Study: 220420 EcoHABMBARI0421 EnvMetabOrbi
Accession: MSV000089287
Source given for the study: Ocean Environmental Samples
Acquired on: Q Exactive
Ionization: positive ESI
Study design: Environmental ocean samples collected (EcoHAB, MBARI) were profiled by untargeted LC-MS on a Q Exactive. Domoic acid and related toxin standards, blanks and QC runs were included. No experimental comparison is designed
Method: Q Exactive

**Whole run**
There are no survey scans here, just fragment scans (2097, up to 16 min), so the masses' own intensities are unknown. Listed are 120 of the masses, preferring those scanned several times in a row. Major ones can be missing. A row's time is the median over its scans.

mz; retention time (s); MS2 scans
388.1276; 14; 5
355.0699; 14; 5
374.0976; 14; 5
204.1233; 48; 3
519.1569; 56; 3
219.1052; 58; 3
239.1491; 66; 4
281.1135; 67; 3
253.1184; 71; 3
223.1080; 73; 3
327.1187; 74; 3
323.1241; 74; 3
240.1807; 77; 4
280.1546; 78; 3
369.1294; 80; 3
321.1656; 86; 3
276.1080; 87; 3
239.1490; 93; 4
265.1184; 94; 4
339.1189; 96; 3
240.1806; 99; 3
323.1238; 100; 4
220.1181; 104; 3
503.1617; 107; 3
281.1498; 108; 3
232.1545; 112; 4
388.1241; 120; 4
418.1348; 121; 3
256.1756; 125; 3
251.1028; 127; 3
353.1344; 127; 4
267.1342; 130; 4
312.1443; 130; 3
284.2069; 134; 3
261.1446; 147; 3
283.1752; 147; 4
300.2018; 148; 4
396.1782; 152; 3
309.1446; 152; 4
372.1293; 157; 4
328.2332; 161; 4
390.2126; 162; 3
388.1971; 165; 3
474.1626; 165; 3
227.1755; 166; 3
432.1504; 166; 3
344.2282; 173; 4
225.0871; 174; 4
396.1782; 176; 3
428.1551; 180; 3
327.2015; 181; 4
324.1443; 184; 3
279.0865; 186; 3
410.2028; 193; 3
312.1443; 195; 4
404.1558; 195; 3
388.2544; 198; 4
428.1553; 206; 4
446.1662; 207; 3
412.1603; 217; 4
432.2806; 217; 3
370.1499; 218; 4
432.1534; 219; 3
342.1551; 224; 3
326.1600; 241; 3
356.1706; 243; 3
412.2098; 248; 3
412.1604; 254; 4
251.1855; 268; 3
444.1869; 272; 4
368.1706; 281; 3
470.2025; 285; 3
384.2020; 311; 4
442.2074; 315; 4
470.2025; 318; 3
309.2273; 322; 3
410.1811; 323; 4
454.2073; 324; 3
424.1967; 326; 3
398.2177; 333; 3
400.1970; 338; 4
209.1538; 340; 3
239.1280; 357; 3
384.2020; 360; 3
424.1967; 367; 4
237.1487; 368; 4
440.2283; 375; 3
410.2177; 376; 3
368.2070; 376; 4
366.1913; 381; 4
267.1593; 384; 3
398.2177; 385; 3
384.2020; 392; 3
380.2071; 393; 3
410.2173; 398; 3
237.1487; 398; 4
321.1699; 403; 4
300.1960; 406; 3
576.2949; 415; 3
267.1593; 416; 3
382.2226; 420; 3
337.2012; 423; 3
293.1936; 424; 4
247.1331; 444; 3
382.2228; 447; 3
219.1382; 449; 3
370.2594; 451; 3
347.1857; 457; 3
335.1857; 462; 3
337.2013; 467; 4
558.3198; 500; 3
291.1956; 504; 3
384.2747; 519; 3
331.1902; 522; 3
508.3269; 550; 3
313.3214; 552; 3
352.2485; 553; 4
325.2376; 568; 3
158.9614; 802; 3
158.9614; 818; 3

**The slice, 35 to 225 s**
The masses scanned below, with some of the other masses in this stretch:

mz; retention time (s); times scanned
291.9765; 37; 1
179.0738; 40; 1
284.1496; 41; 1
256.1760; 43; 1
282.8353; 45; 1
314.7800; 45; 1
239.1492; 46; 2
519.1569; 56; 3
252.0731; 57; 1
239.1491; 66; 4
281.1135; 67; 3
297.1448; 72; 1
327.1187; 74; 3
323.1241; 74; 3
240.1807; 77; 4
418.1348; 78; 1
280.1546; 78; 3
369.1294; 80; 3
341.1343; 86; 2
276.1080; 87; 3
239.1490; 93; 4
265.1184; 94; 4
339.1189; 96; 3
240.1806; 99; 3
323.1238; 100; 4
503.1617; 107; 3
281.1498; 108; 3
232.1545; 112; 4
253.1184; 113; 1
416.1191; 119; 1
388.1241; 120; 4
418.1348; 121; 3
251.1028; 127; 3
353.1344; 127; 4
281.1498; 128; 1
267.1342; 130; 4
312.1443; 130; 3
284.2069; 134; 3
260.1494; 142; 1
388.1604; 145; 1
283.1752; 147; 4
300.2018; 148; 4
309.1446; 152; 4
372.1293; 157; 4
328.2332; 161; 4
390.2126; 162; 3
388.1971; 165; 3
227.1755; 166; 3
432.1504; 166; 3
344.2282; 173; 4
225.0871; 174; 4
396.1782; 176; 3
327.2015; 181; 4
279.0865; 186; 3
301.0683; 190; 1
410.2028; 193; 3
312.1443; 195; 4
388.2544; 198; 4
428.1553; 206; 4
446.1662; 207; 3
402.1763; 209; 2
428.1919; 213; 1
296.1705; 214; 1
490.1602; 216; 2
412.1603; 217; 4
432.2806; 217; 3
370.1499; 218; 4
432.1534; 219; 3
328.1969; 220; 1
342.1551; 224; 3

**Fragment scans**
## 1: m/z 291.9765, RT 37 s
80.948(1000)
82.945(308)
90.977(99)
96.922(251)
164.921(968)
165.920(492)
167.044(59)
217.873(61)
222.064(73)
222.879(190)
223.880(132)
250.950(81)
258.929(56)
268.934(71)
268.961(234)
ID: Reads as inorganic or metal-containing ion. Estimated probability 0.80.

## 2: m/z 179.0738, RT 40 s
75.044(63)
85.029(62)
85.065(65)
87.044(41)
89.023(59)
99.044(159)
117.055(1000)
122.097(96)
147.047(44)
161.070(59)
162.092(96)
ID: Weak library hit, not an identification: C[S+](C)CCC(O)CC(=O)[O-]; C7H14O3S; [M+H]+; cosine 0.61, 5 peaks. Ranked ion formulas (unconfirmed): C7H15O3S+, score 0.83. If right, neutral C7H14O3S, [M+H]+. If C7H15O3S+: fragment formulas: 147.047 C6H11O2S+, 117.055 C5H9O3+, 99.044 C5H7O2+, 89.023 C3H5O3+, 87.044 C4H7O2+, 85.065 C5H9O+, 85.029 C4H5O2+, 75.044 C3H7O2+.

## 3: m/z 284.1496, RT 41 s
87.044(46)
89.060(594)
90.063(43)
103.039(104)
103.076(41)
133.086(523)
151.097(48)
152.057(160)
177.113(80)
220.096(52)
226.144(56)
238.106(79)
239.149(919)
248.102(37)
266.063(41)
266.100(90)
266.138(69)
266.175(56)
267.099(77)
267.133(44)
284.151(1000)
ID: Fragments with one fitting formula: 151.097 C6H15O4+, 133.086 C6H13O3+, 103.039 C4H7O3+, 89.060 C4H9O2+, 87.044 C4H7O2+. Often a marker: 133.086 (polyethylene glycol unit), 89.060 (polyethylene glycol unit); isomers are possible.

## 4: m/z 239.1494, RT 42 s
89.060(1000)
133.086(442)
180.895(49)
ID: Likely pentaethylene glycol, OCCOCCOCCOCCOCCO (C10H22O6, [M+H]+). Estimated probability 0.84. Class: Organooxygen compounds.
Assigned peaks: 133.086 = C6H13O3+ (*CCOCCOCCO); 89.060 = C4H9O2+ (*CCOCCO)
Possible structures for C10H22O6 [M+H]+ (probability): pentaethylene glycol, OCCOCCOCCOCCOCCO 84%; something else 16%

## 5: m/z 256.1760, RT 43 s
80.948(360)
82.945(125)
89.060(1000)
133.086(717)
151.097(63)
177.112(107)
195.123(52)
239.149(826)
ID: Appears at about the same time as scan 4, and the two masses fit one molecule, C10H22O6, as [M+H]+ there and [M+NH4]+ here. Likely pentaethylene glycol, OCCOCCOCCOCCOCCO (C10H22O6, [M+NH4]+). Estimated probability 0.90. Class: Organooxygen compounds.
Assigned peaks: 239.149 = C10H23O6+; 195.123 = C8H19O5+ (*OCCOCCOCCOCCO); 177.112 = C8H17O4+ (*CCOCCOCCOCCO); 151.097 = C6H15O4+ (*OCCOCCOCCO); 133.086 = C6H13O3+ (*CCOCCOCCO); 89.060 = C4H9O2+ (*CCOCCO)
Possible structures for C10H22O6 [M+NH4]+ (probability): pentaethylene glycol, OCCOCCOCCOCCOCCO 90%; something else 10%

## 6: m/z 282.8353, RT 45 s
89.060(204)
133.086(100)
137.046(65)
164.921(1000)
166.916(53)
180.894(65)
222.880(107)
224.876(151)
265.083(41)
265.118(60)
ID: Reads as inorganic or metal-containing ion. Estimated probability 0.80.

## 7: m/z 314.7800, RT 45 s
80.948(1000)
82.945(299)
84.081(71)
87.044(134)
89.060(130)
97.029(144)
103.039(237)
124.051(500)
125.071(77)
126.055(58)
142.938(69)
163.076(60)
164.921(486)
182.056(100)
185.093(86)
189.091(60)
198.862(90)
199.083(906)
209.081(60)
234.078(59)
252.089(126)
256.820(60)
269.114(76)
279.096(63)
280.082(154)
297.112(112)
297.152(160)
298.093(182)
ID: Fragments with one fitting formula: 103.039 C4H7O3+, 97.029 C5H5O2+, 89.060 C4H9O2+, 87.044 C4H7O2+, 84.081 C5H10N+.

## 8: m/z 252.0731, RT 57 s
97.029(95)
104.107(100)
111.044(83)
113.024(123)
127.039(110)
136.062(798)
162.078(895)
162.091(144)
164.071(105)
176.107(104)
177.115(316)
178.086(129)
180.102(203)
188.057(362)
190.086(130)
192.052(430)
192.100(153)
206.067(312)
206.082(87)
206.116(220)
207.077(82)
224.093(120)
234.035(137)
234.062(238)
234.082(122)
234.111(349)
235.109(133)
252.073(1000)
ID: [M+H]+ of C9H9N5O4; best candidate, uncertain: 2-(9H-purin-6-ylamino)butanedioic acid, O=C(O)CC(Nc1ncnc2[nH]cnc12)C(=O)O. Estimated probability 0.69. Class: Carboxylic acids and derivatives.
Assigned peaks: 252.073 = precursor; 234.062 = C9H8N5O3+; 206.067 = C8H8N5O2+; 192.052 = C7H6N5O2+; 188.057 = C8H6N5O+; 178.086 = C8H10N4O+•; 162.078 = C7H8N5+; 136.062 = C5H6N5+; 127.039 = C6H7O3+; 113.024 = C5H5O3+; 111.044 = C6H7O2+; 97.029 = C5H5O2+
Possible structures for C9H9N5O4 [M+H]+ (probability): 2-(9H-purin-6-ylamino)butanedioic acid, O=C(O)CC(Nc1ncnc2[nH]cnc12)C(=O)O 69%; something else 31%

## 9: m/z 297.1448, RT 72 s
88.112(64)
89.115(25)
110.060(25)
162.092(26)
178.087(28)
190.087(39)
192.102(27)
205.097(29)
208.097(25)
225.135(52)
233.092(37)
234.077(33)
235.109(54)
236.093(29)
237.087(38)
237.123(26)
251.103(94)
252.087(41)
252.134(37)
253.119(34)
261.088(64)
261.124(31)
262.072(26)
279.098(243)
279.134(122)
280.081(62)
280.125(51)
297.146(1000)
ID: Best ion formula, uncertain: C14H21N2O5+. A better scan would help confirm this. Estimated probability 0.75.
Assigned peaks: 297.146 = precursor; 279.134 = C14H19N2O4+; 261.124 = C14H17N2O3+; 253.119 = C12H17N2O4+; 252.087 = C12H14NO5+; 251.103 = C12H15N2O4+; 237.123 = C12H17N2O3+; 237.087 = C11H13N2O4+; 236.093 = C12H14NO4+; 234.077 = C12H12NO4+; 233.092 = C12H13N2O3+; 208.097 = C11H14NO3+; 205.097 = C11H13N2O2+; 192.102 = C11H14NO2+; 190.087 = C11H12NO2+; 178.087 = C10H12NO2+; 162.092 = C10H12NO+; 110.060 = C6H8NO+; 88.112 = C5H14N+

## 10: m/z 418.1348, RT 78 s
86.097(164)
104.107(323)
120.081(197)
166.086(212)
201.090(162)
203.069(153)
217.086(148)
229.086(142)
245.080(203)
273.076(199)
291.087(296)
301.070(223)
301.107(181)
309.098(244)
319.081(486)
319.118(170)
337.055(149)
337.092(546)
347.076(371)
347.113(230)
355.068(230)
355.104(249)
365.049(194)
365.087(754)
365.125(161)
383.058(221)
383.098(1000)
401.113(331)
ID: Best ion formula, uncertain: C17H24NO11+. Estimated probability 0.85.
Assigned peaks: 383.098 = C17H19O10+; 365.087 = C17H17O9+; 355.104 = C16H19O9+; 347.076 = C17H15O8+; 337.092 = C16H17O8+; 337.055 = C15H13O9+; 319.081 = C16H15O7+; 309.098 = C15H17O7+; 301.070 = C16H13O6+; 291.087 = C15H15O6+; 273.076 = C15H13O5+; 245.080 = C14H13O4+; 229.086 = C14H13O3+; 217.086 = C13H13O3+; 201.090 = C13H13O2+; 166.086 = C9H12NO2+

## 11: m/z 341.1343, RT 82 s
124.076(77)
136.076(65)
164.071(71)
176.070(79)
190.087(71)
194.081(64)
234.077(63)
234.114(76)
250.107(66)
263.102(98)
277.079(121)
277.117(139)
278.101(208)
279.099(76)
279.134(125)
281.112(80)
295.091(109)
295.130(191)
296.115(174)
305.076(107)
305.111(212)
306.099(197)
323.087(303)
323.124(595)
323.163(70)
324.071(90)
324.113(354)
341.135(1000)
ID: Best ion formula, uncertain: C15H21N2O7+. Another ion of the same compound would help confirm this.

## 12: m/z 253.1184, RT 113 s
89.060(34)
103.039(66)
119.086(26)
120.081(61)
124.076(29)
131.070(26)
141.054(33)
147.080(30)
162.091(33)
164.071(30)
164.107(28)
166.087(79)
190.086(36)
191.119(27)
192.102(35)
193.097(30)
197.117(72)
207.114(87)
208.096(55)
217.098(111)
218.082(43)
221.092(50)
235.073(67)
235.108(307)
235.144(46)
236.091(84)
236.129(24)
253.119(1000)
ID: Likely formula C12H16N2O4 ([M+H]+, ion C12H17N2O4+). Estimated probability 0.81.
Assigned peaks: 253.119 = precursor; 235.108 = C12H15N2O3+; 221.092 = C11H13N2O3+; 218.082 = C12H12NO3+; 208.096 = C11H14NO3+; 207.114 = C11H15N2O2+; 197.117 = C11H17O3+; 193.097 = C10H13N2O2+; 192.102 = C11H14NO2+; 191.119 = C11H15N2O+; 190.086 = C11H12NO2+; 166.087 = C9H12NO2+; 164.107 = C10H14NO+; 164.071 = C9H10NO2+; 162.091 = C10H12NO+; 147.080 = C10H11O+; 141.054 = C7H9O3+; 131.070 = C6H11O3+; 124.076 = C7H10NO+; 120.081 = C8H10N+; 119.086 = C9H11+; 103.039 = C4H7O3+; 89.060 = C4H9O2+

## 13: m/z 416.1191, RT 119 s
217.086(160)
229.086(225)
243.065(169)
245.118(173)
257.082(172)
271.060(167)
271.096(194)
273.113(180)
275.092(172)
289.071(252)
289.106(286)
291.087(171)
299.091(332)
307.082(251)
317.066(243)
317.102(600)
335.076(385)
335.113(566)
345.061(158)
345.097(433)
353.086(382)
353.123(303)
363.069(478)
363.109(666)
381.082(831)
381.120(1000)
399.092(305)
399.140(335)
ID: Likely formula C17H18O11 ([M+NH4]+, ion C17H22NO11+). Estimated probability 0.92.
Assigned peaks: 399.092 = C17H19O11+; 381.082 = C17H17O10+; 353.086 = C16H17O9+; 345.061 = C17H13O8+; 335.076 = C16H15O8+; 317.066 = C16H13O7+; 307.082 = C15H15O7+; 291.087 = C15H15O6+; 289.106 = C16H17O5+; 289.071 = C15H13O6+; 275.092 = C15H15O5+; 273.113 = C16H17O4+; 271.096 = C16H15O4+; 271.060 = C15H11O5+; 257.082 = C15H13O4+; 245.118 = C15H17O3+; 243.065 = C14H11O4+; 229.086 = C14H13O3+; 217.086 = C13H13O3+

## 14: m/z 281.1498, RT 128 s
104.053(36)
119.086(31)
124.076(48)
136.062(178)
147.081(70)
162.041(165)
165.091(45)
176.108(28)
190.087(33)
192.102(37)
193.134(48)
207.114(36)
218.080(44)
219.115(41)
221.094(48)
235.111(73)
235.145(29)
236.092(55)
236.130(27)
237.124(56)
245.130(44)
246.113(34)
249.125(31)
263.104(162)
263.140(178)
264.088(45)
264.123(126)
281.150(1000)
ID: Best ion formula, uncertain: C14H21N2O4+. Estimated probability 0.57.
Assigned peaks: 281.150 = precursor; 264.123 = C14H18NO4+; 263.140 = C14H19N2O3+; 246.113 = C14H16NO3+; 245.130 = C14H17N2O2+; 237.124 = C12H17N2O3+; 236.092 = C12H14NO4+; 235.145 = C13H19N2O2+; 193.134 = C11H17N2O+; 192.102 = C11H14NO2+; 190.087 = C11H12NO2+; 176.108 = C11H14NO+; 165.091 = C10H13O2+; 147.081 = C10H11O+; 124.076 = C7H10NO+; 119.086 = C9H11+

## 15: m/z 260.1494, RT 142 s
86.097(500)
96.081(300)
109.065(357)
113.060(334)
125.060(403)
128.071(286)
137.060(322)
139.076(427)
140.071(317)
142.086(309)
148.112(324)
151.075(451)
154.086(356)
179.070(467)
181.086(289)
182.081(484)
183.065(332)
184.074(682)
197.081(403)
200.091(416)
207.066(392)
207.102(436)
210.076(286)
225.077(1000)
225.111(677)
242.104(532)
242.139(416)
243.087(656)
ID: Losses from the precursor: H2O to 242.139, H2O + NH3 to 225.111. Fragments with one fitting formula: 154.086 C8H12NO2+, 142.086 C7H12NO2+, 140.071 C7H10NO2+, 139.076 C8H11O2+, 128.071 C6H10NO2+, 125.060 C7H9O2+, 113.060 C6H9O2+, 109.065 C7H9O+, 96.081 C6H10N+, 86.097 C5H12N+.

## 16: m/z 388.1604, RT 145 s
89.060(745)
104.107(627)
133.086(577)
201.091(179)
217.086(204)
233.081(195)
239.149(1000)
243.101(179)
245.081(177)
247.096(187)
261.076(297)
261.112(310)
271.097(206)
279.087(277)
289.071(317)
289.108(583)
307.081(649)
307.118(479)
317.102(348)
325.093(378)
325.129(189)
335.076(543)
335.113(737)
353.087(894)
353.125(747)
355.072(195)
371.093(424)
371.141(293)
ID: Ion formula C17H26NO9+; adduct and structure open. Estimated probability 1.00.
Assigned peaks: 335.113 = C17H19O7+; 325.129 = C16H21O7+; 325.093 = C15H17O8+; 317.102 = C17H17O6+; 307.118 = C16H19O6+; 307.081 = C15H15O7+; 289.108 = C16H17O5+; 289.071 = C15H13O6+; 279.087 = C14H15O6+; 271.097 = C16H15O4+; 261.112 = C15H17O4+; 261.076 = C14H13O5+; 247.096 = C14H15O4+; 245.081 = C14H13O4+; 201.091 = C13H13O2+; 133.086 = C6H13O3+; 89.060 = C4H9O2+

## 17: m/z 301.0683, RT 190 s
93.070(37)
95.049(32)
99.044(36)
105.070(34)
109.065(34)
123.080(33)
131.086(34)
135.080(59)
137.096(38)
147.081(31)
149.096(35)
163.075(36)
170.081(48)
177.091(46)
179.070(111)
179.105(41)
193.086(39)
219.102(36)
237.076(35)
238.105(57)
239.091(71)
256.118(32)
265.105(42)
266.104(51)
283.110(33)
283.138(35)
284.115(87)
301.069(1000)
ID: Best ion formula, uncertain: C14H14NaO6+. Estimated probability 0.63.
Assigned peaks: 301.069 = precursor; 237.076 = C12H13O5+; 193.086 = C11H13O3+; 179.070 = C10H11O3+; 177.091 = C11H13O2+; 163.075 = C10H11O2+; 149.096 = C10H13O+; 147.081 = C10H11O+; 135.080 = C9H11O+; 131.086 = C10H11+; 123.080 = C8H11O+; 109.065 = C7H9O+; 105.070 = C8H9+; 99.044 = C5H7O2+; 95.049 = C6H7O+; 93.070 = C7H9+

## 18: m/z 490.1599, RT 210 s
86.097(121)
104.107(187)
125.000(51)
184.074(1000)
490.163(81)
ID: Fragments with one fitting formula: 104.107 C5H14NO+, 86.097 C5H12N+. Often a marker: 104.107 (choline); isomers are possible.

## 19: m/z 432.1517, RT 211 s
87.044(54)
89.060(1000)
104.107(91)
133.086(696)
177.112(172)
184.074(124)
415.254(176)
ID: Best ion formula, uncertain: C18H26NO11+. A better scan would help confirm this. Estimated probability 0.73.
Assigned peaks: 177.112 = C8H17O4+; 133.086 = C6H13O3+; 89.060 = C4H9O2+; 87.044 = C4H7O2+

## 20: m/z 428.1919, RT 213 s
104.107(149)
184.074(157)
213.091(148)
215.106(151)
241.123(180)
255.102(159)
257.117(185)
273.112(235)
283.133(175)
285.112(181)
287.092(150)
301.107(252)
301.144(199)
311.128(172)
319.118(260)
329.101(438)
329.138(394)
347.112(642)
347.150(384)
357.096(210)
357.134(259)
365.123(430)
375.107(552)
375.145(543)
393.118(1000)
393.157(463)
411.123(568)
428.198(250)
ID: Likely formula C20H26O9 ([M+NH4]+, ion C20H30NO9+). Estimated probability 0.96.
Assigned peaks: 375.145 = C20H23O7+; 365.123 = C18H21O8+; 357.134 = C20H21O6+; 347.150 = C19H23O6+; 347.112 = C18H19O7+; 329.138 = C19H21O5+; 329.101 = C18H17O6+; 319.118 = C17H19O6+; 311.128 = C19H19O4+; 301.144 = C18H21O4+; 301.107 = C17H17O5+; 285.112 = C17H17O4+; 283.133 = C18H19O3+; 215.106 = C14H15O2+; 213.091 = C14H13O2+

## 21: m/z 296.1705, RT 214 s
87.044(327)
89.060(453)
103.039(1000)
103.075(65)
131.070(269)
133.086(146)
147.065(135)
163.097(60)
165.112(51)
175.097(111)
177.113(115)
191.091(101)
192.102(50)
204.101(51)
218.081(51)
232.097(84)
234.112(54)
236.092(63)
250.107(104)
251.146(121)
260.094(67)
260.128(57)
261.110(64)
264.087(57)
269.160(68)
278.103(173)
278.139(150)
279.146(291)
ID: [M+NH4]+ of C12H22O7; best candidate, uncertain: 1,4,7,10,13,16-hexaoxacyclooctadecan-2-one, O=C1COCCOCCOCCOCCOCCO1. Estimated probability 0.63.
Assigned peaks: 269.160 = C11H25O7+; 192.102 = C11H14NO2+; 191.091 = C8H15O5+; 177.113 = C8H17O4+; 175.097 = C8H15O4+; 165.112 = C7H17O4+; 163.097 = C7H15O4+; 147.065 = C6H11O4+; 133.086 = C6H13O3+; 131.070 = C6H11O3+; 103.075 = C5H11O2+; 103.039 = C4H7O3+; 89.060 = C4H9O2+; 87.044 = C4H7O2+
Possible structures for C12H22O7 [M+NH4]+ (probability): 1,4,7,10,13,16-hexaoxacyclooctadecan-2-one, O=C1COCCOCCOCCOCCOCCO1 63%; something else 37%

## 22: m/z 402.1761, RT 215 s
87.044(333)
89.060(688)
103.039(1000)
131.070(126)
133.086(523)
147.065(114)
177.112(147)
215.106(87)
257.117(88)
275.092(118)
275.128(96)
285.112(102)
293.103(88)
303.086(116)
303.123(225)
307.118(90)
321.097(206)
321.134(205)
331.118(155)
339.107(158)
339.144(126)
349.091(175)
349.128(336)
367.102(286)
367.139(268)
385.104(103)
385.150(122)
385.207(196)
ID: Best ion formula, uncertain: C18H28NO9+. Estimated probability 0.60.
Assigned peaks: 385.150 = C18H25O9+; 367.139 = C18H23O8+; 349.128 = C18H21O7+; 339.144 = C17H23O7+; 339.107 = C16H19O8+; 331.118 = C18H19O6+; 321.134 = C17H21O6+; 321.097 = C16H17O7+; 307.118 = C16H19O6+; 303.123 = C17H19O5+; 303.086 = C16H15O6+; 293.103 = C15H17O6+; 285.112 = C17H17O4+; 275.128 = C16H19O4+; 275.092 = C15H15O5+; 257.117 = C16H17O3+; 215.106 = C14H15O2+; 177.112 = C8H17O4+; 147.065 = C6H11O4+; 133.086 = C6H13O3+; 131.070 = C6H11O3+; 103.039 = C4H7O3+; 89.060 = C4H9O2+; 87.044 = C4H7O2+

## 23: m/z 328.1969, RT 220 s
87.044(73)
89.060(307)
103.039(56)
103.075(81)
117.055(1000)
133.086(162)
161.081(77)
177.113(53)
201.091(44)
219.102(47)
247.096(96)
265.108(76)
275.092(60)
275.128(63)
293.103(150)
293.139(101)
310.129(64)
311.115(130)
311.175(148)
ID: [M+NH4]+ of C13H26O8; a weak lead is COC(=O)COCCOCCOCCOCCOCCO or something close to it. Estimated probability 0.52.
Assigned peaks: 177.113 = C8H17O4+; 161.081 = C7H13O4+; 133.086 = C6H13O3+; 117.055 = C5H9O3+; 103.075 = C5H11O2+; 103.039 = C4H7O3+; 89.060 = C4H9O2+; 87.044 = C4H7O2+
Possible structures for C13H26O8 [M+NH4]+ (probability): COC(=O)COCCOCCOCCOCCOCCO 24%; something else 76%

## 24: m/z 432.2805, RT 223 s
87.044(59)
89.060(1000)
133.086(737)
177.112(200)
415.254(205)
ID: Likely Nonaethylene glycol, OCCOCCOCCOCCOCCOCCOCCOCCOCCO (C18H38O10, [M+NH4]+). Estimated probability 0.88. Class: Organooxygen compounds.
Assigned peaks: 415.254 = C18H39O10+; 177.112 = C8H17O4+ (*CCOCCOCCOCCO); 133.086 = C6H13O3+ (*CCOCCOCCO); 89.060 = C4H9O2+ (*CCOCCO); 87.044 = C4H7O2+
Possible structures for C18H38O10 [M+NH4]+ (probability): Nonaethylene glycol, OCCOCCOCCOCCOCCOCCOCCOCCOCCO 88%; something else 12%

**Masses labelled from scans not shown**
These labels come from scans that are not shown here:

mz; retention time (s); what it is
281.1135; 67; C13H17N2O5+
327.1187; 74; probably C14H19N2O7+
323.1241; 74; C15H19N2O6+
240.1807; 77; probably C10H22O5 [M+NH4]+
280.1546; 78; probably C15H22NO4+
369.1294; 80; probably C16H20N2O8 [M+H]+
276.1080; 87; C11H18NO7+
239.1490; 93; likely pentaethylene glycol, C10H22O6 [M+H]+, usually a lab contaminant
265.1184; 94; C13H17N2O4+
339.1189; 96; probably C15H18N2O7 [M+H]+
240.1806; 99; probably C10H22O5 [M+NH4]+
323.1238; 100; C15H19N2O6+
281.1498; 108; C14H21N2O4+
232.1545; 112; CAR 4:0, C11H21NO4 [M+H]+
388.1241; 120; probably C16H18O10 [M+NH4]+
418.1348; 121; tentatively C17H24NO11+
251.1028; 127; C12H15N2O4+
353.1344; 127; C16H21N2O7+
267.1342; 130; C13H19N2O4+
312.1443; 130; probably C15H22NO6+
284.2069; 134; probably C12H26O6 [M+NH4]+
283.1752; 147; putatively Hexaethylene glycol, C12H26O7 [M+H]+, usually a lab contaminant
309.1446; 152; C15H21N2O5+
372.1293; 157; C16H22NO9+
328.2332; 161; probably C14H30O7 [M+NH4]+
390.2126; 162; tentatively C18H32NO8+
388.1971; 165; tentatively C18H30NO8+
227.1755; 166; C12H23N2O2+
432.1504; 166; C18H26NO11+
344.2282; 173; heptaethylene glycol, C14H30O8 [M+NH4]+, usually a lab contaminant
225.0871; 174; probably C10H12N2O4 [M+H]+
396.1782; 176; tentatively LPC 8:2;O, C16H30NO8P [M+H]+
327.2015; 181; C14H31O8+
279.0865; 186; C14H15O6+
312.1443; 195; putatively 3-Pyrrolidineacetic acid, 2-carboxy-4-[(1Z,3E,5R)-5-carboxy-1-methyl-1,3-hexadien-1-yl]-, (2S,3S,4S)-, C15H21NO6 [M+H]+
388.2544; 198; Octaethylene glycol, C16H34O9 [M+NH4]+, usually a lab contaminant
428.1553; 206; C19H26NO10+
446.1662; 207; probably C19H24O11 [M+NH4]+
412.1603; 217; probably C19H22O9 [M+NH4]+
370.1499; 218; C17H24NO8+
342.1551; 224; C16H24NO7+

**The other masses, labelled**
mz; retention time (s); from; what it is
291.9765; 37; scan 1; probably an inorganic or metal-containing ion
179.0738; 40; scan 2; unknown
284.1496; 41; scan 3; unknown
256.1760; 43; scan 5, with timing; probably [M+NH4]+ of the molecule that gives 239.1492 (likely pentaethylene glycol), usually a lab contaminant
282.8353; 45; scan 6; probably an inorganic or metal-containing ion
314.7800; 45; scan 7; unknown
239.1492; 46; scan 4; likely pentaethylene glycol, C10H22O6 [M+H]+, usually a lab contaminant
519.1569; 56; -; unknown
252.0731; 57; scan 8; tentatively 2-(9H-purin-6-ylamino)butanedioic acid, C9H9N5O4 [M+H]+
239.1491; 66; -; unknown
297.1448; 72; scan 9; tentatively C14H21N2O5+
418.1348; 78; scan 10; tentatively C17H24NO11+
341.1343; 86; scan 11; tentatively C15H21N2O7+
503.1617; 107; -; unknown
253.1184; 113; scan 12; probably C12H16N2O4 [M+H]+
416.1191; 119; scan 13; probably C17H18O11 [M+NH4]+
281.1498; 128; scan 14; tentatively C14H21N2O4+
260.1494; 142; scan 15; unknown
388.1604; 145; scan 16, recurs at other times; C17H26NO9+ (perhaps background, or a peak's tail)
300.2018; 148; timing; probably [M+NH4]+ of the molecule that gives 283.1752 (putatively Hexaethylene glycol), usually a lab contaminant
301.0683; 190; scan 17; tentatively C14H14NaO6+
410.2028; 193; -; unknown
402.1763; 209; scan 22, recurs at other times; tentatively C18H28NO9+ (perhaps background, or a peak's tail)
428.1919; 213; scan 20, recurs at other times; probably C20H26O9 [M+NH4]+ (perhaps background, or a peak's tail)
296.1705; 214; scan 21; tentatively 1,4,7,10,13,16-hexaoxacyclooctadecan-2-one, C12H22O7 [M+NH4]+, usually a lab contaminant
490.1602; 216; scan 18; unknown
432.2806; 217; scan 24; likely Nonaethylene glycol, C18H38O10 [M+NH4]+, usually a lab contaminant
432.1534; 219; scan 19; tentatively C18H26NO11+
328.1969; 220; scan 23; tentatively COC(=O)COCCOCCOCCOCCOCCO or an isomer, C13H26O8 [M+NH4]+, usually a lab contaminant

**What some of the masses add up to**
- At 46 s, 2 masses probably come from one molecule, likely pentaethylene glycol (C10H22O6), usually a lab contaminant: 239.1492 [M+H]+ and 256.1760 [M+NH4]+.
- At 147 s, 2 masses probably come from one molecule, putatively Hexaethylene glycol (C12H26O7), usually a lab contaminant: 283.1752 [M+H]+ and 300.2018 [M+NH4]+.